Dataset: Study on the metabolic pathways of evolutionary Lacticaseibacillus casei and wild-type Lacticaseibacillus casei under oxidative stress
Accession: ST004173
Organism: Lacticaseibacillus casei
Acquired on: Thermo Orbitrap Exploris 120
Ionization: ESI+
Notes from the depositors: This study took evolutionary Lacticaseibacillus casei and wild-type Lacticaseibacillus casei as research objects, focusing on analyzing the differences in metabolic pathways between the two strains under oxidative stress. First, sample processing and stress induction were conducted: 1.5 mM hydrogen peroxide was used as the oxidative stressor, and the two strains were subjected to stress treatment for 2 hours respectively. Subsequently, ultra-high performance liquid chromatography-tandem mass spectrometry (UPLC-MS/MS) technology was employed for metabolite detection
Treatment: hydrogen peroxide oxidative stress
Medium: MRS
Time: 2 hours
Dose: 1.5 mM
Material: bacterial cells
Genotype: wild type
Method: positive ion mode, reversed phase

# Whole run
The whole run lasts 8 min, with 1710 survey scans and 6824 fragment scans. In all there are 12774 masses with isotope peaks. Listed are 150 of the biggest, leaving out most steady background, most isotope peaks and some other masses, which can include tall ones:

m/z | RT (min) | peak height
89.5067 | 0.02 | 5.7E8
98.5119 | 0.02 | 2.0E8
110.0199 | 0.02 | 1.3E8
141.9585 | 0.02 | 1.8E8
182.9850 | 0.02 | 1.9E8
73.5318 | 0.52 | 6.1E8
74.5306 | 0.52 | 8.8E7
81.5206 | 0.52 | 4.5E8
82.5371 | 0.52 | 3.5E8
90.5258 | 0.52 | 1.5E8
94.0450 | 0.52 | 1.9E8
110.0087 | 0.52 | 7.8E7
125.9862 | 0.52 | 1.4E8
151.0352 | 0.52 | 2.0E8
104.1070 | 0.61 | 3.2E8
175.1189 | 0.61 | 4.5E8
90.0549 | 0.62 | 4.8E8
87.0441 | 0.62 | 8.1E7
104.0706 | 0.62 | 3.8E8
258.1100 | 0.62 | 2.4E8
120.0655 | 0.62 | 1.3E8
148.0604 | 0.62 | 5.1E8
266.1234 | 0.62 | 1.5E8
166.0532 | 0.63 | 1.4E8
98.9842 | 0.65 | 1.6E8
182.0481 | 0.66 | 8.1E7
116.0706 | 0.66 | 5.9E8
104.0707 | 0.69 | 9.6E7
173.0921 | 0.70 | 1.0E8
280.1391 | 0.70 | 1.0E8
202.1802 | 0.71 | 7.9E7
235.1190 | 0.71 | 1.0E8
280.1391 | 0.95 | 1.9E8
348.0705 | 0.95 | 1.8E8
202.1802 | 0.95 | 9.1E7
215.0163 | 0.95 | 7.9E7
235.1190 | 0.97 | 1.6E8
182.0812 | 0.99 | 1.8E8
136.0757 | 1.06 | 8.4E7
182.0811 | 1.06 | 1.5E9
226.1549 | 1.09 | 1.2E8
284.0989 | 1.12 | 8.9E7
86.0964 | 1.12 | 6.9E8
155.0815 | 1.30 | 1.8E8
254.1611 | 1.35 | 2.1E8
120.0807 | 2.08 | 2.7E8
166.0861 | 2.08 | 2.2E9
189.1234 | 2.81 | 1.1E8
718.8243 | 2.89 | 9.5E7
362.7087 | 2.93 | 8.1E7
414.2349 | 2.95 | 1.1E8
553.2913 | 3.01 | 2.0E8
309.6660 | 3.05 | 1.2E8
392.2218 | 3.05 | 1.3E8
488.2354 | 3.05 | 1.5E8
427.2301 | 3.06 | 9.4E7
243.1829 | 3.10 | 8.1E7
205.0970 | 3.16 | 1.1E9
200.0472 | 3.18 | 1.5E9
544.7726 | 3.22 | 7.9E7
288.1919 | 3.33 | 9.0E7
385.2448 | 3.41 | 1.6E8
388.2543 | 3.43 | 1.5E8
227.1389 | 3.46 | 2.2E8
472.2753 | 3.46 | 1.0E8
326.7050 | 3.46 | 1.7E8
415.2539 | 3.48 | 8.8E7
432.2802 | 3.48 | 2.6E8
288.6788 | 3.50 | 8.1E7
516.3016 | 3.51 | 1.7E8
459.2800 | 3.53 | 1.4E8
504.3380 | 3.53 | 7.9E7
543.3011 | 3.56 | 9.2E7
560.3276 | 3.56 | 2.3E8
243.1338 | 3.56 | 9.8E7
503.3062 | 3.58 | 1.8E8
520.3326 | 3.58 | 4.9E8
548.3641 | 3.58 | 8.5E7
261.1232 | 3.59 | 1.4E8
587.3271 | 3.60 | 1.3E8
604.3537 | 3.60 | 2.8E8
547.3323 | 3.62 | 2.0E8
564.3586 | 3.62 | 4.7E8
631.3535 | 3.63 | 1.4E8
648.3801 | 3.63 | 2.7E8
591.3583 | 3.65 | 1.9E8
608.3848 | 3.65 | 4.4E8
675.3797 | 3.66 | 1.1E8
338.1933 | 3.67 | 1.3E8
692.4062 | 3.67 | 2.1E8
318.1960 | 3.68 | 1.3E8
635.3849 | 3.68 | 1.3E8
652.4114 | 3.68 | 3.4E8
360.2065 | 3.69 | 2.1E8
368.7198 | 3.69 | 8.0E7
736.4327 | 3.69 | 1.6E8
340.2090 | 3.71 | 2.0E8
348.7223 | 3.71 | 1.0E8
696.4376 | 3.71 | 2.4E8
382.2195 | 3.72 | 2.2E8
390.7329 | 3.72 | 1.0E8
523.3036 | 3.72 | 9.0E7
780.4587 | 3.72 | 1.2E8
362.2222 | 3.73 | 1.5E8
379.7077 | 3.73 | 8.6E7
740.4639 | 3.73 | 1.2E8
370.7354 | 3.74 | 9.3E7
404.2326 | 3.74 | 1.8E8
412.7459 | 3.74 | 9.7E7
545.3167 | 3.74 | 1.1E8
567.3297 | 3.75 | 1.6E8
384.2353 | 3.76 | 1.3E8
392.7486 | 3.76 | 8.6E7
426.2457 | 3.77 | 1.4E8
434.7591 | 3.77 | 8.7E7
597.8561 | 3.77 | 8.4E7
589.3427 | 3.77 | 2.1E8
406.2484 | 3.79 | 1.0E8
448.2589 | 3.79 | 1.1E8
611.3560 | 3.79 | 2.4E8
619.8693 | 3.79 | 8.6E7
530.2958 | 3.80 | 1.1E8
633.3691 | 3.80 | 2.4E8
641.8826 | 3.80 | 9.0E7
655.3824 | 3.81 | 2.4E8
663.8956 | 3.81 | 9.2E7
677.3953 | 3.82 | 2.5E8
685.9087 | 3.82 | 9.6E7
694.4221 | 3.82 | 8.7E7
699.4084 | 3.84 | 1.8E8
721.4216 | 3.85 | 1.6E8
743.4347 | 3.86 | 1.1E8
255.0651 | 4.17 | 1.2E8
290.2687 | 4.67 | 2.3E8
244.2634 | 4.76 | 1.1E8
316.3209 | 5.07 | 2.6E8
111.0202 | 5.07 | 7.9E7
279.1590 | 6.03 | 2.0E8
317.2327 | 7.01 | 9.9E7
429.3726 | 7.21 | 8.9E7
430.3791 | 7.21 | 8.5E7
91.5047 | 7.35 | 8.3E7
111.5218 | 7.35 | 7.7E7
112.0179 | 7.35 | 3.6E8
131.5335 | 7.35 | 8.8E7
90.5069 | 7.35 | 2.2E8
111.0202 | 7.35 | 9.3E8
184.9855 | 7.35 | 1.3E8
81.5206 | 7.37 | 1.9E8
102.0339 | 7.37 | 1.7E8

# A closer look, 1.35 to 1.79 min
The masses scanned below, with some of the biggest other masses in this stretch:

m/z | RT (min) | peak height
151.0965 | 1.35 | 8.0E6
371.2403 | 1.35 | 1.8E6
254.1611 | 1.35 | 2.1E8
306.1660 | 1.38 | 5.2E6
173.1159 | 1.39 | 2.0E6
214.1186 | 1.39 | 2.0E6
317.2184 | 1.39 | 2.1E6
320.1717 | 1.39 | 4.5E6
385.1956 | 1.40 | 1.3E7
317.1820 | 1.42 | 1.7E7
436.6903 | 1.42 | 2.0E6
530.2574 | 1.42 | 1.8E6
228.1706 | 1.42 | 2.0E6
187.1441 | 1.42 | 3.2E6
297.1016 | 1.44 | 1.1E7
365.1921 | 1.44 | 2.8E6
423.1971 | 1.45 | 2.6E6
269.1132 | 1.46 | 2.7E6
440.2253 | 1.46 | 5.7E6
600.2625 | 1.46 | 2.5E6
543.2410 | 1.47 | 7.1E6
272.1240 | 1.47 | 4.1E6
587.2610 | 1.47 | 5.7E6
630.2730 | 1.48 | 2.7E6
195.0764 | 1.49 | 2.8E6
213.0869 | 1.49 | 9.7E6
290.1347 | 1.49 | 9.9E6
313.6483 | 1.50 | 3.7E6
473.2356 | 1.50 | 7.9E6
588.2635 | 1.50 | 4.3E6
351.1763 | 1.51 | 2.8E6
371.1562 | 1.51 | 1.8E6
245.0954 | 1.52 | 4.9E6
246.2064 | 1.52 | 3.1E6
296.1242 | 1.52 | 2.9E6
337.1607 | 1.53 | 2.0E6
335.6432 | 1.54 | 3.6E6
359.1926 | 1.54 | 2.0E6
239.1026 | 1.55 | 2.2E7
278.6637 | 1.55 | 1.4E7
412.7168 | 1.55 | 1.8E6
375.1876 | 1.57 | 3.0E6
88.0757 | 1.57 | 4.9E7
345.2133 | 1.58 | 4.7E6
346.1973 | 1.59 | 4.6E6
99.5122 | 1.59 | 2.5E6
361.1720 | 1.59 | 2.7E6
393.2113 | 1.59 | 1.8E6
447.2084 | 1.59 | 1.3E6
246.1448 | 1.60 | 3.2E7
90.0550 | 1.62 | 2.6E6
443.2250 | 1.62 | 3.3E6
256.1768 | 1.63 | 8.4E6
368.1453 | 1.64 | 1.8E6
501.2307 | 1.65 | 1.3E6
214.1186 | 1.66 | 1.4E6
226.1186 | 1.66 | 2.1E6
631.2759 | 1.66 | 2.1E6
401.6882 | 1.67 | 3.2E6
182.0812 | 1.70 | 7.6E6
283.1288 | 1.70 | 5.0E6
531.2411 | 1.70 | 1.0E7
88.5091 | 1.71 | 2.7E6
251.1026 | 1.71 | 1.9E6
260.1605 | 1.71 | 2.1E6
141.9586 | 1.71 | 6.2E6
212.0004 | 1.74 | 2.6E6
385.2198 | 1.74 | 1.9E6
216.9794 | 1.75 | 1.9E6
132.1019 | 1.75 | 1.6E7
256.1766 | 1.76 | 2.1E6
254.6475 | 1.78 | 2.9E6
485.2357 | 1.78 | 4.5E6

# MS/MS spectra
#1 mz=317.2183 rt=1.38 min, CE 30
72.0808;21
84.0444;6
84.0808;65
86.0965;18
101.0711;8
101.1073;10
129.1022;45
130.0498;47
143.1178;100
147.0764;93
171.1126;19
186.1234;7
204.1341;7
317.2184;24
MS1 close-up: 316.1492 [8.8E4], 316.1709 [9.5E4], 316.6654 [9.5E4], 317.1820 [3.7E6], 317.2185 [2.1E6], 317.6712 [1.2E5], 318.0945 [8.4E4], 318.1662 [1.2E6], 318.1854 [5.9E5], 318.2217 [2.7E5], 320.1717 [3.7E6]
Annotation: Ion C14H29N4O4+, likely [M+H]+ of C14H28N4O4; structure open. Estimated probability 0.95. Likely class: Polypeptides.
Assigned peaks: 72.0808 C4H10N+ | 84.0444 C4H6NO+ | 84.0808 C5H10N+ | 86.0965 C5H12N+ | 101.0711 C4H9N2O+ | 101.1073 C5H13N2+ | 129.1022 C6H13N2O+ (loss of C8H16N2O3) | 130.0498 C5H8NO3+ (loss of C9H21N3O) | 143.1178 C7H15N2O+ (loss of C7H14N2O3) | 147.0764 C5H11N2O3+ (loss of C9H18N2O) | 171.1126 C8H15N2O2+ (loss of C6H14N2O2) | 186.1234 C8H16N3O2+ (loss of C6H13NO2) | 204.1341 C8H18N3O3+ (loss of C6H11NO) | 317.2184 precursor

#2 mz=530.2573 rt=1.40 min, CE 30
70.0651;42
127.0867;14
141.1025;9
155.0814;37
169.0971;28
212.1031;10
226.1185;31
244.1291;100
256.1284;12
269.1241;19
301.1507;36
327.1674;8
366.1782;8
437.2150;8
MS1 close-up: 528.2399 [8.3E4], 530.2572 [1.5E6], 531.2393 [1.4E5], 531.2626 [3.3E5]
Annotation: Ion C21H36N7O9+, likely [M+H]+ of C21H35N7O9; structure open. Estimated probability 0.97.
Assigned peaks: 70.0651 C4H8N+ | 127.0867 C6H11N2O+ | 141.1025 C7H13N2O+ | 155.0814 C7H11N2O2+ | 169.0971 C8H13N2O2+ | 212.1031 C9H14N3O3+ | 226.1185 C10H16N3O3+ | 244.1291 C10H18N3O4+ | 256.1284 C11H18N3O4+ | 269.1241 C11H17N4O4+ | 301.1507 C12H21N4O5+ | 437.2150 C19H29N6O6+ (loss of C2H7NO3)

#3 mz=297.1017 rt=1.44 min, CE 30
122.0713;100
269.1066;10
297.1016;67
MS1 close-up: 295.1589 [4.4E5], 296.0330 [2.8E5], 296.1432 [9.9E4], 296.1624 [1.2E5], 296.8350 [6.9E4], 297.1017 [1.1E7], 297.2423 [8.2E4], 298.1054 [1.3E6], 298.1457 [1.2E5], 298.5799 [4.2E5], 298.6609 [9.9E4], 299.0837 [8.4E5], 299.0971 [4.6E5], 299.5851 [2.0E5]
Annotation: The ion is C12H17N4O3S+. Estimated probability 0.98. Likely class: Diazines.
Assigned peaks: 122.0713 C6H8N3+ (loss of C6H9NO3S) | 269.1066 C11H17N4O2S+ (loss of CO) | 297.1016 precursor

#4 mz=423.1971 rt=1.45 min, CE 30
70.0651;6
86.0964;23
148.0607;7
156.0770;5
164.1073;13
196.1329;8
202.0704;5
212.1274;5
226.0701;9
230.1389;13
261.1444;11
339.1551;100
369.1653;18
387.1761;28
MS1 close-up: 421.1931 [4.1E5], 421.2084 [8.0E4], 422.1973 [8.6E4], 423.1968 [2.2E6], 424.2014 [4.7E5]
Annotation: Ion C17H31N2O10+, likely [M+H]+ of C17H30N2O10; structure open. Estimated probability 0.94.
Possible structures for C17H30N2O10 [M+H]+ (probability): N-Fructosyl isoleucylglutamate, CCC(C)C(NCC1(O)OCC(O)C(O)C1O)C(=O)NC(CCC(=O)O)C(=O)O: 0.14 | CC(C)CC(NCC(=O)C(O)C(O)C(O)CO)C(=O)NC(CCC(=O)O)C(=O)O (in silico): 0.10 | other: 0.76
Assigned peaks: 70.0651 C4H8N+ | 86.0964 C5H12N+ | 148.0607 C5H10NO4+ | 164.1073 C10H14NO+ | 196.1329 C11H18NO2+ | 202.0704 C8H12NO5+ | 212.1274 C11H18NO3+ | 226.0701 C10H12NO5+ | 230.1389 C11H20NO4+ (loss of C6H11NO6) | 261.1444 C11H21N2O5+ (loss of C6H10O5) | 339.1551 C16H23N2O6+ | 369.1653 C17H25N2O7+ (loss of 3 H2O) | 387.1761 C17H27N2O8+ (loss of 2 H2O)

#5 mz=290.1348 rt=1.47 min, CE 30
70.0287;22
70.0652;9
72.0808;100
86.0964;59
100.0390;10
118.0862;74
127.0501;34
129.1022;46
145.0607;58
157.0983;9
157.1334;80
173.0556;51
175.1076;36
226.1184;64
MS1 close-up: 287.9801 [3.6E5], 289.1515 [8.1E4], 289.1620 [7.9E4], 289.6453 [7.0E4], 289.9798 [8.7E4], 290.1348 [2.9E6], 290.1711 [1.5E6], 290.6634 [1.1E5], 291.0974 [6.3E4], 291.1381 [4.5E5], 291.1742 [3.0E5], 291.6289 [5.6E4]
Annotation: Ion C11H20N3O6+, likely [M+H]+ of C11H19N3O6; structure open. Estimated probability 0.97.
Possible structures for C11H19N3O6 [M+H]+ (probability): Asp-Gly-Val, CC(C)C(NC(=O)CNC(=O)C(N)CC(=O)O)C(=O)O: 0.14 | CC(C)C(NC(=O)CNC(=O)CC(N)C(=O)O)C(=O)O (in silico): 0.04 | other: 0.82
Assigned peaks: 70.0287 C3H4NO+ | 70.0652 C4H8N+ | 72.0808 C4H10N+ | 86.0964 C5H12N+ | 100.0390 C4H6NO2+ (loss of C7H14N2O4) | 118.0862 C5H12NO2+ (loss of C6H8N2O4) | 127.0501 C5H7N2O2+ (loss of C6H13NO4) | 129.1022 C6H13N2O+ (loss of C5H7NO5) | 145.0607 C5H9N2O3+ (loss of C6H11NO3) | 157.1334 C8H17N2O+ (loss of C3H3NO5) | 173.0556 C6H9N2O4+ (loss of C5H11NO2) | 175.1076 C7H15N2O3+ (loss of C4H5NO3) | 226.1184 C10H16N3O3+ (loss of CH2O2 + H2O)

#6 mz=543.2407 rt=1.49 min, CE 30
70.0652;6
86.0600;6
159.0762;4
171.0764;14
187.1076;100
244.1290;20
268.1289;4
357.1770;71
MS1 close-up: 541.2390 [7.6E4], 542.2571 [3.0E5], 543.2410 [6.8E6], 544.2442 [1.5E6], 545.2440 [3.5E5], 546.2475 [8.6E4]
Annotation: Ion C22H35N6O10+, likely [M+H]+ of C22H34N6O10; structure open. Estimated probability 0.94.
Assigned peaks: 70.0652 C4H8N+ | 86.0600 C4H8NO+ | 159.0762 C6H11N2O3+ | 171.0764 C7H11N2O3+ | 187.1076 C8H15N2O3+ | 244.1290 C10H18N3O4+ | 268.1289 C12H18N3O4+ | 357.1770 C15H25N4O6+ (loss of C7H10N2O4)

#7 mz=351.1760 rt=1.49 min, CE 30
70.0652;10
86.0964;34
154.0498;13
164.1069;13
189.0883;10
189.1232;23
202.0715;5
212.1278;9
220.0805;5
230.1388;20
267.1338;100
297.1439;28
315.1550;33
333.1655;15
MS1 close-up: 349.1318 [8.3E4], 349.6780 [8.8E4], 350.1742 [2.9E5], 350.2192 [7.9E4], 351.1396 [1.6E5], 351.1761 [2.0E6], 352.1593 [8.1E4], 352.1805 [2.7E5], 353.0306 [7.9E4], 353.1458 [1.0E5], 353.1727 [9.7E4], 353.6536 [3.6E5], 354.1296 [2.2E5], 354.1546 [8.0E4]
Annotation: Ion C14H27N2O8+, likely [M+H]+ of C14H26N2O8; structure open. Estimated probability 0.99. Likely class: Carboxylic acids and derivatives.
Possible structures for C14H26N2O8 [M+H]+ (probability): CC(C)CC(NCC(=O)C(O)C(O)C(O)CO)C(=O)NCC(=O)O (in silico): 0.10 | CC(C)CC(NC(C=O)C(O)C(O)C(O)CO)C(=O)NCC(=O)O (in silico): 0.03 | other: 0.87
Assigned peaks: 70.0652 C4H8N+ | 86.0964 C5H12N+ | 154.0498 C7H8NO3+ | 164.1069 C10H14NO+ | 189.1232 C8H17N2O3+ (loss of C6H10O5) | 202.0715 C8H12NO5+ (loss of C6H15NO3) | 212.1278 C11H18NO3+ (loss of C3H9NO5) | 230.1388 C11H20NO4+ (loss of C3H7NO4) | 267.1338 C13H19N2O4+ | 297.1439 C14H21N2O5+ (loss of 3 H2O) | 315.1550 C14H23N2O6+ (loss of 2 H2O) | 333.1655 C14H25N2O7+ (loss of H2O)

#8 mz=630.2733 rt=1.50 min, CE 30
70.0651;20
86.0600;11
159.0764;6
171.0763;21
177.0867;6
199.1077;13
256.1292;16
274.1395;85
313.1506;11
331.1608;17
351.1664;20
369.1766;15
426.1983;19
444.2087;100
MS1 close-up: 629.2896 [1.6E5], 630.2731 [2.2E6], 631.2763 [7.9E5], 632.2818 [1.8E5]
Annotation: Ion C25H40N7O12+, likely [M+H]+ of C25H39N7O12; structure open. Estimated probability 0.92.
Possible structures for C25H39N7O12 [M+H]+ (probability): CC(O)C(NC(=O)C1CCCN1C(=O)CNC(=O)C1CC(O)CN1C(=O)C(CCC(=O)O)NC(=O)CN)C(=O)NCC(=O)O (in silico): 0.15 | other: 0.85
Assigned peaks: 70.0651 C4H8N+ | 86.0600 C4H8NO+ | 159.0764 C6H11N2O3+ | 171.0763 C7H11N2O3+ | 177.0867 C6H13N2O4+ | 199.1077 C9H15N2O3+ | 256.1292 C11H18N3O4+ | 274.1395 C11H20N3O5+ | 313.1506 C13H21N4O5+ | 331.1608 C13H23N4O6+ | 351.1664 C16H23N4O5+ | 369.1766 C16H25N4O6+ | 426.1983 C18H28N5O7+

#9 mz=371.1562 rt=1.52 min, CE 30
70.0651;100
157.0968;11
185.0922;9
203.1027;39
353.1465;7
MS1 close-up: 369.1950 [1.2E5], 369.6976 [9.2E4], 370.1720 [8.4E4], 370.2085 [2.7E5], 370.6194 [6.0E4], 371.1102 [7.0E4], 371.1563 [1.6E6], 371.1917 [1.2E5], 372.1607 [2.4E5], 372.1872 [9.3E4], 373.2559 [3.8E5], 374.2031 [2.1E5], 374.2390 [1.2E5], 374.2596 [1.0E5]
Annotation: Ion C15H23N4O7+, likely [M+H]+ of C15H22N4O7; structure open. Estimated probability 0.94. Likely class: Polypeptides.
Possible structures (probability): O=C1CCC(C(=O)NCC(=O)N2CCCC2C(=O)NC(CO)C(=O)O)N1 as [M+H]+ (in silico): 0.17 | NC(CCC(=O)O)C(=O)NCC(=O)N1CCCC1C(=O)NC(CO)C(=O)O as [M+H-H2O]+ (in silico): 0.03 | other: 0.80
Assigned peaks: 70.0651 C4H8N+ | 157.0968 C7H13N2O2+ | 185.0922 C8H13N2O3+ (loss of C7H10N2O4) | 203.1027 C8H15N2O4+ (loss of C7H8N2O3)

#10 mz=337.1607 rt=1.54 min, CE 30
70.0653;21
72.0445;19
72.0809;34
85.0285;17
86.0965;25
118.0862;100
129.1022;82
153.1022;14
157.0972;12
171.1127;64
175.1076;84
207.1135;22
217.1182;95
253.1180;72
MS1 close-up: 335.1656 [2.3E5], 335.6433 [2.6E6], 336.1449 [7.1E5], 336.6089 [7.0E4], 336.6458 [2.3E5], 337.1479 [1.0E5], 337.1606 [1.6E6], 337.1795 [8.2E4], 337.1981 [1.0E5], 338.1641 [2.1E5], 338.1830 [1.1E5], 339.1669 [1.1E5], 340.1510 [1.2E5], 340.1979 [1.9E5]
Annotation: Ion C13H25N2O8+, likely [M+H]+ of C13H24N2O8; structure open. Estimated probability 0.98. Likely class: Carboxylic acids and derivatives.
Possible structures for C13H24N2O8 [M+H]+ (probability): CC(C)C(NC(=O)CNC1OC(CO)C(O)C(O)C1O)C(=O)O (in silico): 0.08 | CC(C)C(NC(=O)CNC(C=O)C(O)C(O)C(O)CO)C(=O)O (in silico): 0.03 | CC(C)C(NC(=O)CNC1C(O)OC(CO)C(O)C1O)C(=O)O (in silico): 0.03 | other: 0.86
Assigned peaks: 70.0653 C4H8N+ | 72.0445 C3H6NO+ | 72.0809 C4H10N+ | 85.0285 C4H5O2+ | 86.0965 C5H12N+ | 118.0862 C5H12NO2+ | 129.1022 C6H13N2O+ | 153.1022 C8H13N2O+ (loss of C5H12O7) | 157.0972 C7H13N2O2+ (loss of C6H12O6) | 171.1127 C8H15N2O2+ (loss of C5H10O6) | 175.1076 C7H15N2O3+ (loss of C6H10O5) | 207.1135 C11H15N2O2+ | 217.1182 C9H17N2O4+ (loss of C4H8O4) | 253.1180 C12H17N2O4+

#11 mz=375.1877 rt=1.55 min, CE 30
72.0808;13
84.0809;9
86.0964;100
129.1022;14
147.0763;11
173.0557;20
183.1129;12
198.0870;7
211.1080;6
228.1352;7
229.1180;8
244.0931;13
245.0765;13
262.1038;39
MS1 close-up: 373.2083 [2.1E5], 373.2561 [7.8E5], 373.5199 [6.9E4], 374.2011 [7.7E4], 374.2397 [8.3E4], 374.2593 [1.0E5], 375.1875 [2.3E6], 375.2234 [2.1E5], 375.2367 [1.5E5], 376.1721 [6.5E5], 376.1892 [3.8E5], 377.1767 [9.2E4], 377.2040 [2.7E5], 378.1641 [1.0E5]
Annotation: Ion C15H27N4O7+, likely [M+H]+ of C15H26N4O7; structure open. Estimated probability 0.99.
Assigned peaks: 72.0808 C4H10N+ | 84.0809 C5H10N+ | 86.0964 C5H12N+ | 129.1022 C6H13N2O+ | 147.0763 C5H11N2O3+ | 173.0557 C6H9N2O4+ | 183.1129 C9H15N2O2+ (loss of C6H12N2O5) | 198.0870 C8H12N3O3+ (loss of C7H15NO4) | 211.1080 C10H15N2O3+ (loss of C5H12N2O4) | 229.1180 C10H17N2O4+ (loss of C5H10N2O3) | 244.0931 C9H14N3O5+ (loss of C6H13NO2) | 245.0765 C9H13N2O6+ (loss of C6H14N2O) | 262.1038 C9H16N3O6+ (loss of C6H11NO)

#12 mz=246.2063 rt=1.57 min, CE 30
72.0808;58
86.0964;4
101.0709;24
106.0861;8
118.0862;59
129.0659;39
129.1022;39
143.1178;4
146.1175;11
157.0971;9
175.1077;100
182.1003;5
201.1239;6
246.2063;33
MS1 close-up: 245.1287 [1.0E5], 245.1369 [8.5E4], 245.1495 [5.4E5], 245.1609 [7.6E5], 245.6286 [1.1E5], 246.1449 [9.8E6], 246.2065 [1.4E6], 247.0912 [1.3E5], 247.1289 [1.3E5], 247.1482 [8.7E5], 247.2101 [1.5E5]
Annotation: The ion is C13H28NO3+. This scan alone may not settle the call. Some main peaks are unassigned, so the spectrum may be mixed. The spectrum may be mixed.

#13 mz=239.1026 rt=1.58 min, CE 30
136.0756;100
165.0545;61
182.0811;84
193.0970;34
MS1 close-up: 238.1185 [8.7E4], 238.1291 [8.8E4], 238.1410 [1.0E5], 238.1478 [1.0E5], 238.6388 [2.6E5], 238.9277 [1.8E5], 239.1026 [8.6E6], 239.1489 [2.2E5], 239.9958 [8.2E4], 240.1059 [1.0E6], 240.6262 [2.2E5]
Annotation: Level 2: Gly-Tyr | C11H14N2O4 | [M+H]+ | NCC(O)=NC(Cc1ccc(O)cc1)C(=O)O.
Assigned peaks: 136.0756 C8H10NO+ tyrosine immonium | 165.0545 C9H9O3+ (loss of C2H6N2O) | 182.0811 C9H12NO3+ (loss of C2H3NO) | 193.0970 C10H13N2O2+ (loss of CH2O2)

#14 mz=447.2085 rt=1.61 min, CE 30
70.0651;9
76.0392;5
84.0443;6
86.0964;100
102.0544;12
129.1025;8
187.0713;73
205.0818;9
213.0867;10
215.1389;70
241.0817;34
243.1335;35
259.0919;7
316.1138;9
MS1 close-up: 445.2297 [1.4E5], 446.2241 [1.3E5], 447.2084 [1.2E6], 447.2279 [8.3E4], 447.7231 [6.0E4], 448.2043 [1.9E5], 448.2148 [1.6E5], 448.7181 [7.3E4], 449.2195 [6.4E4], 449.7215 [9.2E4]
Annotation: Ion C18H31N4O9+, likely [M+H]+ of C18H30N4O9; structure open. Estimated probability 0.99. Likely class: Polypeptides.
Possible structures for C18H30N4O9 [M+H]+ (probability): CCC(C)C(N)C(=O)NC(CCC(=O)O)C(=O)NC(CCC(=O)O)C(=O)NCC(=O)O (in silico): 0.11 | CC(C)CC(N)C(=O)NC(CCC(=O)O)C(=O)NC(CCC(=O)O)C(=O)NCC(=O)O (in silico): 0.04 | other: 0.85
Assigned peaks: 70.0651 C4H8N+ | 76.0392 C2H6NO2+ | 84.0443 C4H6NO+ | 86.0964 C5H12N+ | 102.0544 C4H8NO2+ | 129.1025 C6H13N2O+ | 187.0713 C7H11N2O4+ | 205.0818 C7H13N2O5+ | 213.0867 C9H13N2O4+ | 215.1389 C10H19N2O3+ | 241.0817 C10H13N2O5+ | 243.1335 C11H19N2O4+ | 259.0919 C10H15N2O6+ (loss of C8H16N2O3) | 316.1138 C12H18N3O7+ (loss of C6H13NO2)

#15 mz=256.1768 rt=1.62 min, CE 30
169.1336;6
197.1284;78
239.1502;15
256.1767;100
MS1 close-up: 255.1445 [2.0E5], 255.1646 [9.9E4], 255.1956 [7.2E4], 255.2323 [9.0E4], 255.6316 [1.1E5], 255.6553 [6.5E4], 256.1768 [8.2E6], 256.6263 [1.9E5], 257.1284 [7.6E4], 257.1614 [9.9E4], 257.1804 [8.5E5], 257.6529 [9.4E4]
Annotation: Ion C11H22N5O2+, likely [M+H]+ of C11H21N5O2; structure open. Estimated probability 0.96. Likely class: Carboxylic acids and derivatives.
Possible structures for C11H21N5O2 [M+H]+ (probability): CC(C)C1NC(=O)C(CCCNC(=N)N)NC1=O (in silico): 0.18 | other: 0.82
Assigned peaks: 169.1336 C9H17N2O+ (loss of C2H5N3O) | 197.1284 C10H17N2O2+ (loss of CH5N3) | 239.1502 C11H19N4O2+ (loss of NH3) | 256.1767 precursor

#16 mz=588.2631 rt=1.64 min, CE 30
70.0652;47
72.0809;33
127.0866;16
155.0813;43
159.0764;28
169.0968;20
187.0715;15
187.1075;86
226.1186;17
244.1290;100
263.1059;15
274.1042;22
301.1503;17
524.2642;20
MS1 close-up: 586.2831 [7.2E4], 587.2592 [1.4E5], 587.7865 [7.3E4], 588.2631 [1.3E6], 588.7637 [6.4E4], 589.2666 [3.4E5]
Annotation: Ion formula probably C23H38N7O11+. Estimated probability 0.52.
Assigned peaks: 70.0652 C4H8N+ | 72.0809 C4H10N+ | 127.0866 C6H11N2O+ | 155.0813 C7H11N2O2+ | 159.0764 C6H11N2O3+ | 169.0968 C8H13N2O2+ | 187.0715 C7H11N2O4+ | 187.1075 C8H15N2O3+ | 226.1186 C10H16N3O3+ | 244.1290 C10H18N3O4+ | 263.1059 C18H15O2+ | 301.1503 C12H21N4O5+

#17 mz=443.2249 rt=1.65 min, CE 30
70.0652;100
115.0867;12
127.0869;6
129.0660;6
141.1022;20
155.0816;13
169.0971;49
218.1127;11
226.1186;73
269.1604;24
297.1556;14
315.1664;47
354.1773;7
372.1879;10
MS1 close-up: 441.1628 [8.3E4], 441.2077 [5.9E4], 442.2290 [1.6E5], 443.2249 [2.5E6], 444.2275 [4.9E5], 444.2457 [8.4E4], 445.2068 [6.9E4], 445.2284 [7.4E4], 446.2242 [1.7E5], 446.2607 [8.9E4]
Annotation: Ion C18H31N6O7+, likely [M+H]+ of C18H30N6O7; structure open. Estimated probability 0.99. Likely class: Polypeptides.
Possible structures for C18H30N6O7 [M+H]+ (probability): CC(N)C(=O)NCC(=O)N1CCCC1C(=O)NC(C)C(=O)NCC(=O)NC(C)C(=O)O (in silico): 0.13 | other: 0.87
Assigned peaks: 70.0652 C4H8N+ | 115.0867 C5H11N2O+ | 127.0869 C6H11N2O+ | 129.0660 C5H9N2O2+ | 141.1022 C7H13N2O+ | 155.0816 C7H11N2O2+ | 169.0971 C8H13N2O2+ | 218.1127 C8H16N3O4+ | 226.1186 C10H16N3O3+ | 269.1604 C12H21N4O3+ (loss of C6H10N2O4) | 297.1556 C13H21N4O4+ (loss of C5H10N2O3) | 315.1664 C13H23N4O5+ (loss of C5H8N2O2) | 354.1773 C15H24N5O5+ (loss of C3H7NO2) | 372.1879 C15H26N5O6+ (loss of C3H5NO)

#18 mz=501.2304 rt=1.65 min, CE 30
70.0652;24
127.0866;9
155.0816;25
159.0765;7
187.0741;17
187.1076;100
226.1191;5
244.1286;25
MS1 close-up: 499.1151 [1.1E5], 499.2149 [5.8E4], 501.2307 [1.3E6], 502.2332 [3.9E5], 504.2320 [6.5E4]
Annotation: The ion is C20H33N6O9+. Estimated probability 0.95.
Assigned peaks: 70.0652 C4H8N+ | 127.0866 C6H11N2O+ | 155.0816 C7H11N2O2+ | 159.0765 C6H11N2O3+ | 187.0741 C10H9N3O+• | 187.1076 C8H15N2O3+ | 226.1191 C10H16N3O3+ | 244.1286 C10H18N3O4+

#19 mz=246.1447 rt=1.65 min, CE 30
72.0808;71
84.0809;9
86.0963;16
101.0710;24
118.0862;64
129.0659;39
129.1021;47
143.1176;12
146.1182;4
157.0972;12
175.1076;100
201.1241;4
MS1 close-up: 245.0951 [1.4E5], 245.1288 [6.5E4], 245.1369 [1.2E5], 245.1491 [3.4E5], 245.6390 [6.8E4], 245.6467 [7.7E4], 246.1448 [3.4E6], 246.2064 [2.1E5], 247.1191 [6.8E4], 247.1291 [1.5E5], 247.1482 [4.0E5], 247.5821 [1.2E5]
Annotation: Tentatively Ala-Gly-Val, CC(N)C(=O)NCC(=O)NC(C(=O)O)C(C)C or a related isomer (C10H19N3O4, [M+H]+). Estimated probability 0.54.
Assigned peaks: 72.0808 C4H10N+ (loss of C6H10N2O4) | 84.0809 C5H10N+ (loss of C5H10N2O4) | 86.0963 C5H12N+ (loss of C5H8N2O4) | 101.0710 C4H9N2O+ (loss of C6H11NO3) | 118.0862 C5H12NO2+ (loss of C5H8N2O2) | 129.0659 C5H9N2O2+ (loss of C5H11NO2) | 129.1021 C6H13N2O+ (loss of C4H7NO3) | 143.1176 C7H15N2O+ (loss of C3H5NO3) | 146.1182 C7H16NO2+ (loss of C3H4N2O2) | 157.0972 C7H13N2O2+ (loss of C3H7NO2) | 175.1076 C7H15N2O3+ (loss of C3H5NO) | 201.1241 C9H17N2O3+ (loss of CH3NO)

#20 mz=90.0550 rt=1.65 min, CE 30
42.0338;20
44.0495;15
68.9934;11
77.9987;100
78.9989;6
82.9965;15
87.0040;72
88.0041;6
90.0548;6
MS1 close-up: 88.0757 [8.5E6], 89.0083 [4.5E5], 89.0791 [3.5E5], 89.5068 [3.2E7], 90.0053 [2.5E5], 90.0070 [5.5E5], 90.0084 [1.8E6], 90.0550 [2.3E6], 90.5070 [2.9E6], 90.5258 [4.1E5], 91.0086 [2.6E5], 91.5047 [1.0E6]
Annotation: The ion is C3H8NO2+. May be an in-source fragment. Some main peaks are unassigned, so the spectrum may be mixed. The spectrum may be mixed.

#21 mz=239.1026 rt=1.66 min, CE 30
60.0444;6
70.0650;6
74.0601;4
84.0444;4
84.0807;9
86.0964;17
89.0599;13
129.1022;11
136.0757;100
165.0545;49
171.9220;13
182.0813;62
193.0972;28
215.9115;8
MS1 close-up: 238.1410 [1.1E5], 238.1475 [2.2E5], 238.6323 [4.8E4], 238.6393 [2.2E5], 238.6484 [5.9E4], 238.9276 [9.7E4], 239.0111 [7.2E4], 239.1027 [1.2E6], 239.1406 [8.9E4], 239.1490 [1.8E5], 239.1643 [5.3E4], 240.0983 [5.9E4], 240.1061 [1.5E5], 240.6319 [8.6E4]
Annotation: [M+H]+ of C11H14N2O4; probably Gly-Tyr, NCC(=O)NC(Cc1ccc(O)cc1)C(=O)O or a near isomer. Estimated probability 0.90. Likely class: Carboxylic acids and derivatives.
Assigned peaks: 60.0444 C2H6NO+ (loss of C9H9NO3) | 70.0650 C4H8N+ (loss of C7H7NO4) | 74.0601 C3H8NO+ (loss of C8H7NO3) | 84.0444 C4H6NO+ (loss of C7H9NO3) | 84.0807 C5H10N+ (loss of C6H5NO4) | 86.0964 C5H12N+ (loss of C6H3NO4) | 89.0599 C4H9O2+ (loss of C7H6N2O2) | 136.0757 C8H10NO+ (loss of C3H5NO3) | 165.0545 C9H9O3+ (loss of C2H6N2O) | 182.0813 C9H12NO3+ (loss of C2H3NO) | 193.0972 C10H13N2O2+ (loss of CH2O2)

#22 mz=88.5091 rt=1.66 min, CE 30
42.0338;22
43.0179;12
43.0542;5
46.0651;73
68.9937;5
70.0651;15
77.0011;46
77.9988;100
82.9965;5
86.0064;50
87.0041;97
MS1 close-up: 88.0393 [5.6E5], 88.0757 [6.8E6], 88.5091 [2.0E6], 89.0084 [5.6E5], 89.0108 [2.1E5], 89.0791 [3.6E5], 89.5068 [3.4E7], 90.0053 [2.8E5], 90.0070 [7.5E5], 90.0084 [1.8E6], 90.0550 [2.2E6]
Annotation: Unknown. The spectrum may be mixed.

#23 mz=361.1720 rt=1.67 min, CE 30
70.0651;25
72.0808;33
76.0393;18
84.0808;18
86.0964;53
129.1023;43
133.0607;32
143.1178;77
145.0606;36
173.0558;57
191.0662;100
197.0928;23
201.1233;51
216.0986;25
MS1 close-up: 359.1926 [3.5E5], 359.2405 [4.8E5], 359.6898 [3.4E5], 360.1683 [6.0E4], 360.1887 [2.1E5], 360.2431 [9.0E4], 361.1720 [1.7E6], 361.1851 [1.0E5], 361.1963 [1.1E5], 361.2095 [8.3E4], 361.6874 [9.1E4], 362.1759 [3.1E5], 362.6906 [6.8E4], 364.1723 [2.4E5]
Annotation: Ion C14H25N4O7+, likely [M+H]+ of C14H24N4O7; structure open. Estimated probability 0.82.
Assigned peaks: 70.0651 C4H8N+ | 72.0808 C4H10N+ | 76.0393 C2H6NO2+ | 84.0808 C5H10N+ | 86.0964 C5H12N+ | 129.1023 C6H13N2O+ | 133.0607 C4H9N2O3+ | 143.1178 C7H15N2O+ | 145.0606 C5H9N2O3+ | 173.0558 C6H9N2O4+ (loss of C8H16N2O3) | 191.0662 C6H11N2O5+ (loss of C8H14N2O2) | 197.0928 C9H13N2O3+ (loss of C5H12N2O4) | 201.1233 C9H17N2O3+ (loss of C5H8N2O4) | 216.0986 C8H14N3O4+ (loss of C6H11NO3)

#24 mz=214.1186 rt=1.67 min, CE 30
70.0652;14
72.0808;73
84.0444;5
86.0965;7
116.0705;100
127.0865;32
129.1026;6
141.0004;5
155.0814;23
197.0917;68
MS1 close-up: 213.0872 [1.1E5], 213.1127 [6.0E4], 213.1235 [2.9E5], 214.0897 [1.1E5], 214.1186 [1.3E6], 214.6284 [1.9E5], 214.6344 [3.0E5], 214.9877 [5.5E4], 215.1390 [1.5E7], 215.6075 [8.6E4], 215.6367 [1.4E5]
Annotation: Ion C9H16N3O3+, likely [M+H]+ of C9H15N3O3; structure open. Estimated probability 0.85. Likely class: Carboxylic acids and derivatives.
Possible structures for C9H15N3O3 [M+H]+ (probability): 2-[(2S,5S)-3,6-dioxo-5-propan-2-ylpiperazin-2-yl]acetamide, CC(C)C1NC(=O)C(CC(N)=O)NC1=O (in silico): 0.12 | other: 0.88
Assigned peaks: 70.0652 C4H8N+ (loss of C5H8N2O3) | 72.0808 C4H10N+ (loss of C5H6N2O3) | 84.0444 C4H6NO+ (loss of C5H10N2O2) | 86.0965 C5H12N+ (loss of C4H4N2O3) | 116.0705 C5H10NO2+ (loss of C4H6N2O) | 127.0865 C6H11N2O+ (loss of C3H5NO2) | 129.1026 C6H13N2O+ (loss of C3H3NO2) | 155.0814 C7H11N2O2+ (loss of C2H5NO) | 197.0917 C9H13N2O3+ (loss of NH3)

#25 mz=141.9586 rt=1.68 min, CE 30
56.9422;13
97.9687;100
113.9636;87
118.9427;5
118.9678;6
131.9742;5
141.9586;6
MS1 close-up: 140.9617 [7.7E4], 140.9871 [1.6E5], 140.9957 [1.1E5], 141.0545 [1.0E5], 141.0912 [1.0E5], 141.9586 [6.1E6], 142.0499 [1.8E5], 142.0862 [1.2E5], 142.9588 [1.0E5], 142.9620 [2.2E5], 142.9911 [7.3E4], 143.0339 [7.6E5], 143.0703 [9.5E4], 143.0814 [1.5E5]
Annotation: Reads as inorganic or metal-containing ion. Estimated probability 0.80.

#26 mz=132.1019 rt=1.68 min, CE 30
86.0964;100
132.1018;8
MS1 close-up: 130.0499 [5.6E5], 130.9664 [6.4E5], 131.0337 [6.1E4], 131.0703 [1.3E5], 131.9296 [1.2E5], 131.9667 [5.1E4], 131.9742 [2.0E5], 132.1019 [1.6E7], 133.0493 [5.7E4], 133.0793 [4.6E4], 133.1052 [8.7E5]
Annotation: Ion C6H14NO2+, likely [M+H]+ of C6H13NO2; structure open. Estimated probability 0.78. Likely class: Carboxylic acids and derivatives.
Possible structures for C6H13NO2 [M+H]+ (probability): Leucine, CC(C)CC(N)C(=O)O: 0.26 | Isoleucine, CCC(C)C(N)C(=O)O: 0.04 | other: 0.70
Assigned peaks: 86.0964 C5H12N+ (loss of CH2O2) | 132.1018 precursor

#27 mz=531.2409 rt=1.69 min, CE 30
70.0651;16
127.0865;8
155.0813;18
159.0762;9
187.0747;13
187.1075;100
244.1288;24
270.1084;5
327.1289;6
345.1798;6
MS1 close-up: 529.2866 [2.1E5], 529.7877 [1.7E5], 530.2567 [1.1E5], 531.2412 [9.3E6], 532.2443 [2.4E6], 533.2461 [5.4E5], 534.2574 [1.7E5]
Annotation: Ion C21H35N6O10+, likely [M+H]+ of C21H34N6O10; structure open. Estimated probability 0.98. Likely class: Polypeptides.
Assigned peaks: 70.0651 C4H8N+ | 127.0865 C6H11N2O+ | 155.0813 C7H11N2O2+ | 159.0762 C6H11N2O3+ | 187.0747 C12H11O2+ | 187.1075 C8H15N2O3+ | 244.1288 C10H18N3O4+ | 270.1084 C11H16N3O5+

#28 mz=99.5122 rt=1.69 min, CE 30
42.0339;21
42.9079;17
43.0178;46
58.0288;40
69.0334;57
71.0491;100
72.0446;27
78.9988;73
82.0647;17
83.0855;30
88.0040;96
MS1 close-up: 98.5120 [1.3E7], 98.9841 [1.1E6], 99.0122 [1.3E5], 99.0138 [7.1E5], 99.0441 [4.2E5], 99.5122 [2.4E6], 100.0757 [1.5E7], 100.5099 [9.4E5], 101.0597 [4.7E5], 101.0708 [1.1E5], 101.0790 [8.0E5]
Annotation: No annotation. The spectrum may be mixed.

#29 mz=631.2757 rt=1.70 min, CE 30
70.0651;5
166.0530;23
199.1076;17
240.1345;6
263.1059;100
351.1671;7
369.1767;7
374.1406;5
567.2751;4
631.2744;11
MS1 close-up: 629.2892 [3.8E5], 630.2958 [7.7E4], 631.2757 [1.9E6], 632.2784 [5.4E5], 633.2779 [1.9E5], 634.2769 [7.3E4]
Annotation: Ion C26H43N6O10S+, likely [M+H]+ of C26H42N6O10S; structure open. Estimated probability 0.92. Likely class: Polypeptides.
Possible structures for C26H42N6O10S [M+H]+ (probability): CS(=O)CCC(NC(=O)C1CCCN1C(=O)C(CCC(=O)O)NC(=O)C(CCCCN)NC(=O)C1CCC(=O)N1)C(=O)O (in silico): 0.23 | other: 0.77
Assigned peaks: 70.0651 C4H8N+ | 166.0530 C5H12NO3S+ | 199.1076 C9H15N2O3+ | 240.1345 C11H18N3O3+ | 351.1671 C16H23N4O5+ | 369.1767 C16H25N4O6+ | 631.2744 precursor

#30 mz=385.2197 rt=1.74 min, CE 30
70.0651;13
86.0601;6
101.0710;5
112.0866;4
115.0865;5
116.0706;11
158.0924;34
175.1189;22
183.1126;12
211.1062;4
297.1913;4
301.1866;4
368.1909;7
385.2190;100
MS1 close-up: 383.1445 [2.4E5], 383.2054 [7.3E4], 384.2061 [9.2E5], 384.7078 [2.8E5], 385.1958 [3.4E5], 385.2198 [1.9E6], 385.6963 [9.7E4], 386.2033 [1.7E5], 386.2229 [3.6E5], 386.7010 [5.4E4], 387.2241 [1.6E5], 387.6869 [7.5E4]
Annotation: Ion C16H29N6O5+, likely [M+H]+ of C16H28N6O5; structure open. Estimated probability 0.76. Likely class: Polypeptides.
Possible structures (probability): PyroGlu-Val-Arg, CC(C)C(NC(=O)C1CCC(=O)N1)C(=O)NC(CCCN=C(N)N)C(=O)O as [M+H]+: 0.44 | glutamylvalylarginine, CC(C)C(NC(=O)C(N)CCC(=O)O)C(=O)NC(CCCN=C(N)N)C(=O)O as [M+H-H2O]+: 0.13 | other: 0.43
Assigned peaks: 70.0651 C4H8N+ | 86.0601 C4H8NO+ | 101.0710 C4H9N2O+ | 112.0866 C5H10N3+ | 115.0865 C5H11N2O+ | 116.0706 C5H10NO2+ | 158.0924 C6H12N3O2+ | 175.1189 C6H15N4O2+ | 183.1126 C9H15N2O2+ | 211.1062 C8H13N5O2+• | 297.1913 C14H25N4O3+ (loss of C2H4N2O2) | 301.1866 C13H25N4O4+ (loss of C3H4N2O) | 385.2190 precursor

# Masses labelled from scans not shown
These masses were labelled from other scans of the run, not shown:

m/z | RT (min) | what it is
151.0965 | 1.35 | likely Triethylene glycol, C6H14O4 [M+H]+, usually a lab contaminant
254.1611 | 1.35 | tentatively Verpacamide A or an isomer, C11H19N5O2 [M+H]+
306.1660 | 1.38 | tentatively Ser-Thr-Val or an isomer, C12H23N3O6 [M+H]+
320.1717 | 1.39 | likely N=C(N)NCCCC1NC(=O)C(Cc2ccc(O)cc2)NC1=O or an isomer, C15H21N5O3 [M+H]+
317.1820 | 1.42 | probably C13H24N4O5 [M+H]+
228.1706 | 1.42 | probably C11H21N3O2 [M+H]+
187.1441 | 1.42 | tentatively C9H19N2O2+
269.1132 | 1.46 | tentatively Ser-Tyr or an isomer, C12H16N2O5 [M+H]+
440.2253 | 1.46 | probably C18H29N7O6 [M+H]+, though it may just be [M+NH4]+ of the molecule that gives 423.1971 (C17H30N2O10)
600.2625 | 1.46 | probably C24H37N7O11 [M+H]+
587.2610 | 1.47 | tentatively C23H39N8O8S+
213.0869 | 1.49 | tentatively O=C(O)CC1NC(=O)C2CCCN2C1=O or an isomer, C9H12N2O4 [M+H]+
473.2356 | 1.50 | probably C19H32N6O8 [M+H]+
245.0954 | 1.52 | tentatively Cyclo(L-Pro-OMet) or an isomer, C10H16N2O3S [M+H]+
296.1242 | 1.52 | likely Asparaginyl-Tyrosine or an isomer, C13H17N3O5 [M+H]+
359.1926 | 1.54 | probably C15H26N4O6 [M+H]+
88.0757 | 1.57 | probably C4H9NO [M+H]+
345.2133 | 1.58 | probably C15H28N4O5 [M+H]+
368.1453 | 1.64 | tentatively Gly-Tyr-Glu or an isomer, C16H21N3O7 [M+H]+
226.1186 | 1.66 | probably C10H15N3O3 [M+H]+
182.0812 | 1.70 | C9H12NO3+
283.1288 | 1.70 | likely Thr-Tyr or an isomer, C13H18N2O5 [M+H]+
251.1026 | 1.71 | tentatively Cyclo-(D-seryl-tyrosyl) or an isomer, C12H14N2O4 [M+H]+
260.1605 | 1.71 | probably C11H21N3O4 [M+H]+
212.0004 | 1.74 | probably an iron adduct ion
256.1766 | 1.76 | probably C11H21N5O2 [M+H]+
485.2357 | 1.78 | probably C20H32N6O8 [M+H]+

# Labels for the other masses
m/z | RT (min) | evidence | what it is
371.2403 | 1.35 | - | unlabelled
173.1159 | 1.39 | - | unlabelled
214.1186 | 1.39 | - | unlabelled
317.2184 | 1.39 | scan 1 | probably C14H28N4O4 [M+H]+
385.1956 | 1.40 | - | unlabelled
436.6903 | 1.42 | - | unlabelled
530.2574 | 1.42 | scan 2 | probably C21H35N7O9 [M+H]+
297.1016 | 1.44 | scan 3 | C12H17N4O3S+
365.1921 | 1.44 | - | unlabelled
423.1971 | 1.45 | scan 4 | probably C17H30N2O10 [M+H]+
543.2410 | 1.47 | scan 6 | probably C22H34N6O10 [M+H]+
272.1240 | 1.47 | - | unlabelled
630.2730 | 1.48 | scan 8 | probably C25H39N7O12 [M+H]+
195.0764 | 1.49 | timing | probably [M+H-H2O]+ of the molecule that gives 213.0869 (tentatively O=C(O)CC1NC(=O)C2CCCN2C1=O or an isomer)
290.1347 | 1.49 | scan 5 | probably C11H19N3O6 [M+H]+
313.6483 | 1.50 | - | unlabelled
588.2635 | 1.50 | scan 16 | tentatively C23H38N7O11+
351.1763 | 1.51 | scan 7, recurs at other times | probably C14H26N2O8 [M+H]+ (perhaps background, or a peak's tail)
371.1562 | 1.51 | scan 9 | probably C15H22N4O7 [M+H]+
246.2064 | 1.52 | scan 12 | probably C13H28NO3+ (the spectrum may be mixed)
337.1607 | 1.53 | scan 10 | probably C13H24N2O8 [M+H]+
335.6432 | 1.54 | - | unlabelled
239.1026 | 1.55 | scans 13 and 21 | putatively Gly-Tyr, C11H14N2O4 [M+H]+
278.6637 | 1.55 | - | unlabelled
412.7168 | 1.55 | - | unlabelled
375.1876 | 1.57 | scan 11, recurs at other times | probably C15H26N4O7 [M+H]+ (perhaps background, or a peak's tail)
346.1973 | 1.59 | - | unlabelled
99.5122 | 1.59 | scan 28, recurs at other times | unlabelled (perhaps background, or a peak's tail)
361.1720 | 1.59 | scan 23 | probably C14H24N4O7 [M+H]+
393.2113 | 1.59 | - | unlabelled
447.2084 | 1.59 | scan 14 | probably C18H30N4O9 [M+H]+
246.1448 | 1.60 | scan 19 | tentatively Ala-Gly-Val or an isomer, C10H19N3O4 [M+H]+
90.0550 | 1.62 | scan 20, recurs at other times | probably C3H8NO2+ (the spectrum may be mixed) (perhaps background, or a peak's tail)
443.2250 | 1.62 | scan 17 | probably C18H30N6O7 [M+H]+
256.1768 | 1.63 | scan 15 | probably C11H21N5O2 [M+H]+
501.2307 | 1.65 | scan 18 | C20H33N6O9+
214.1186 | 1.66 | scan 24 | probably C9H15N3O3 [M+H]+
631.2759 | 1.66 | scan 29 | probably C26H42N6O10S [M+H]+
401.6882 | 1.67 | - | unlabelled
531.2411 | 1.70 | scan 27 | probably C21H34N6O10 [M+H]+
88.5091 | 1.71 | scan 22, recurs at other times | unlabelled (perhaps background, or a peak's tail)
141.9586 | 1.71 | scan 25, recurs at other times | probably an inorganic or metal-containing ion (perhaps background, or a peak's tail)
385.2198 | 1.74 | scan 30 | probably C16H28N6O5 [M+H]+
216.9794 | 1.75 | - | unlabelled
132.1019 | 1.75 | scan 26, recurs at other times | probably C6H13NO2 [M+H]+ (perhaps background, or a peak's tail)
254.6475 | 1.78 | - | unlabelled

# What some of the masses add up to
- At 1.49 min, 2 masses probably come from one molecule, tentatively O=C(O)CC1NC(=O)C2CCCN2C1=O or an isomer (C9H12N2O4): 213.0869 [M+H]+ and 195.0764 [M+H-H2O]+.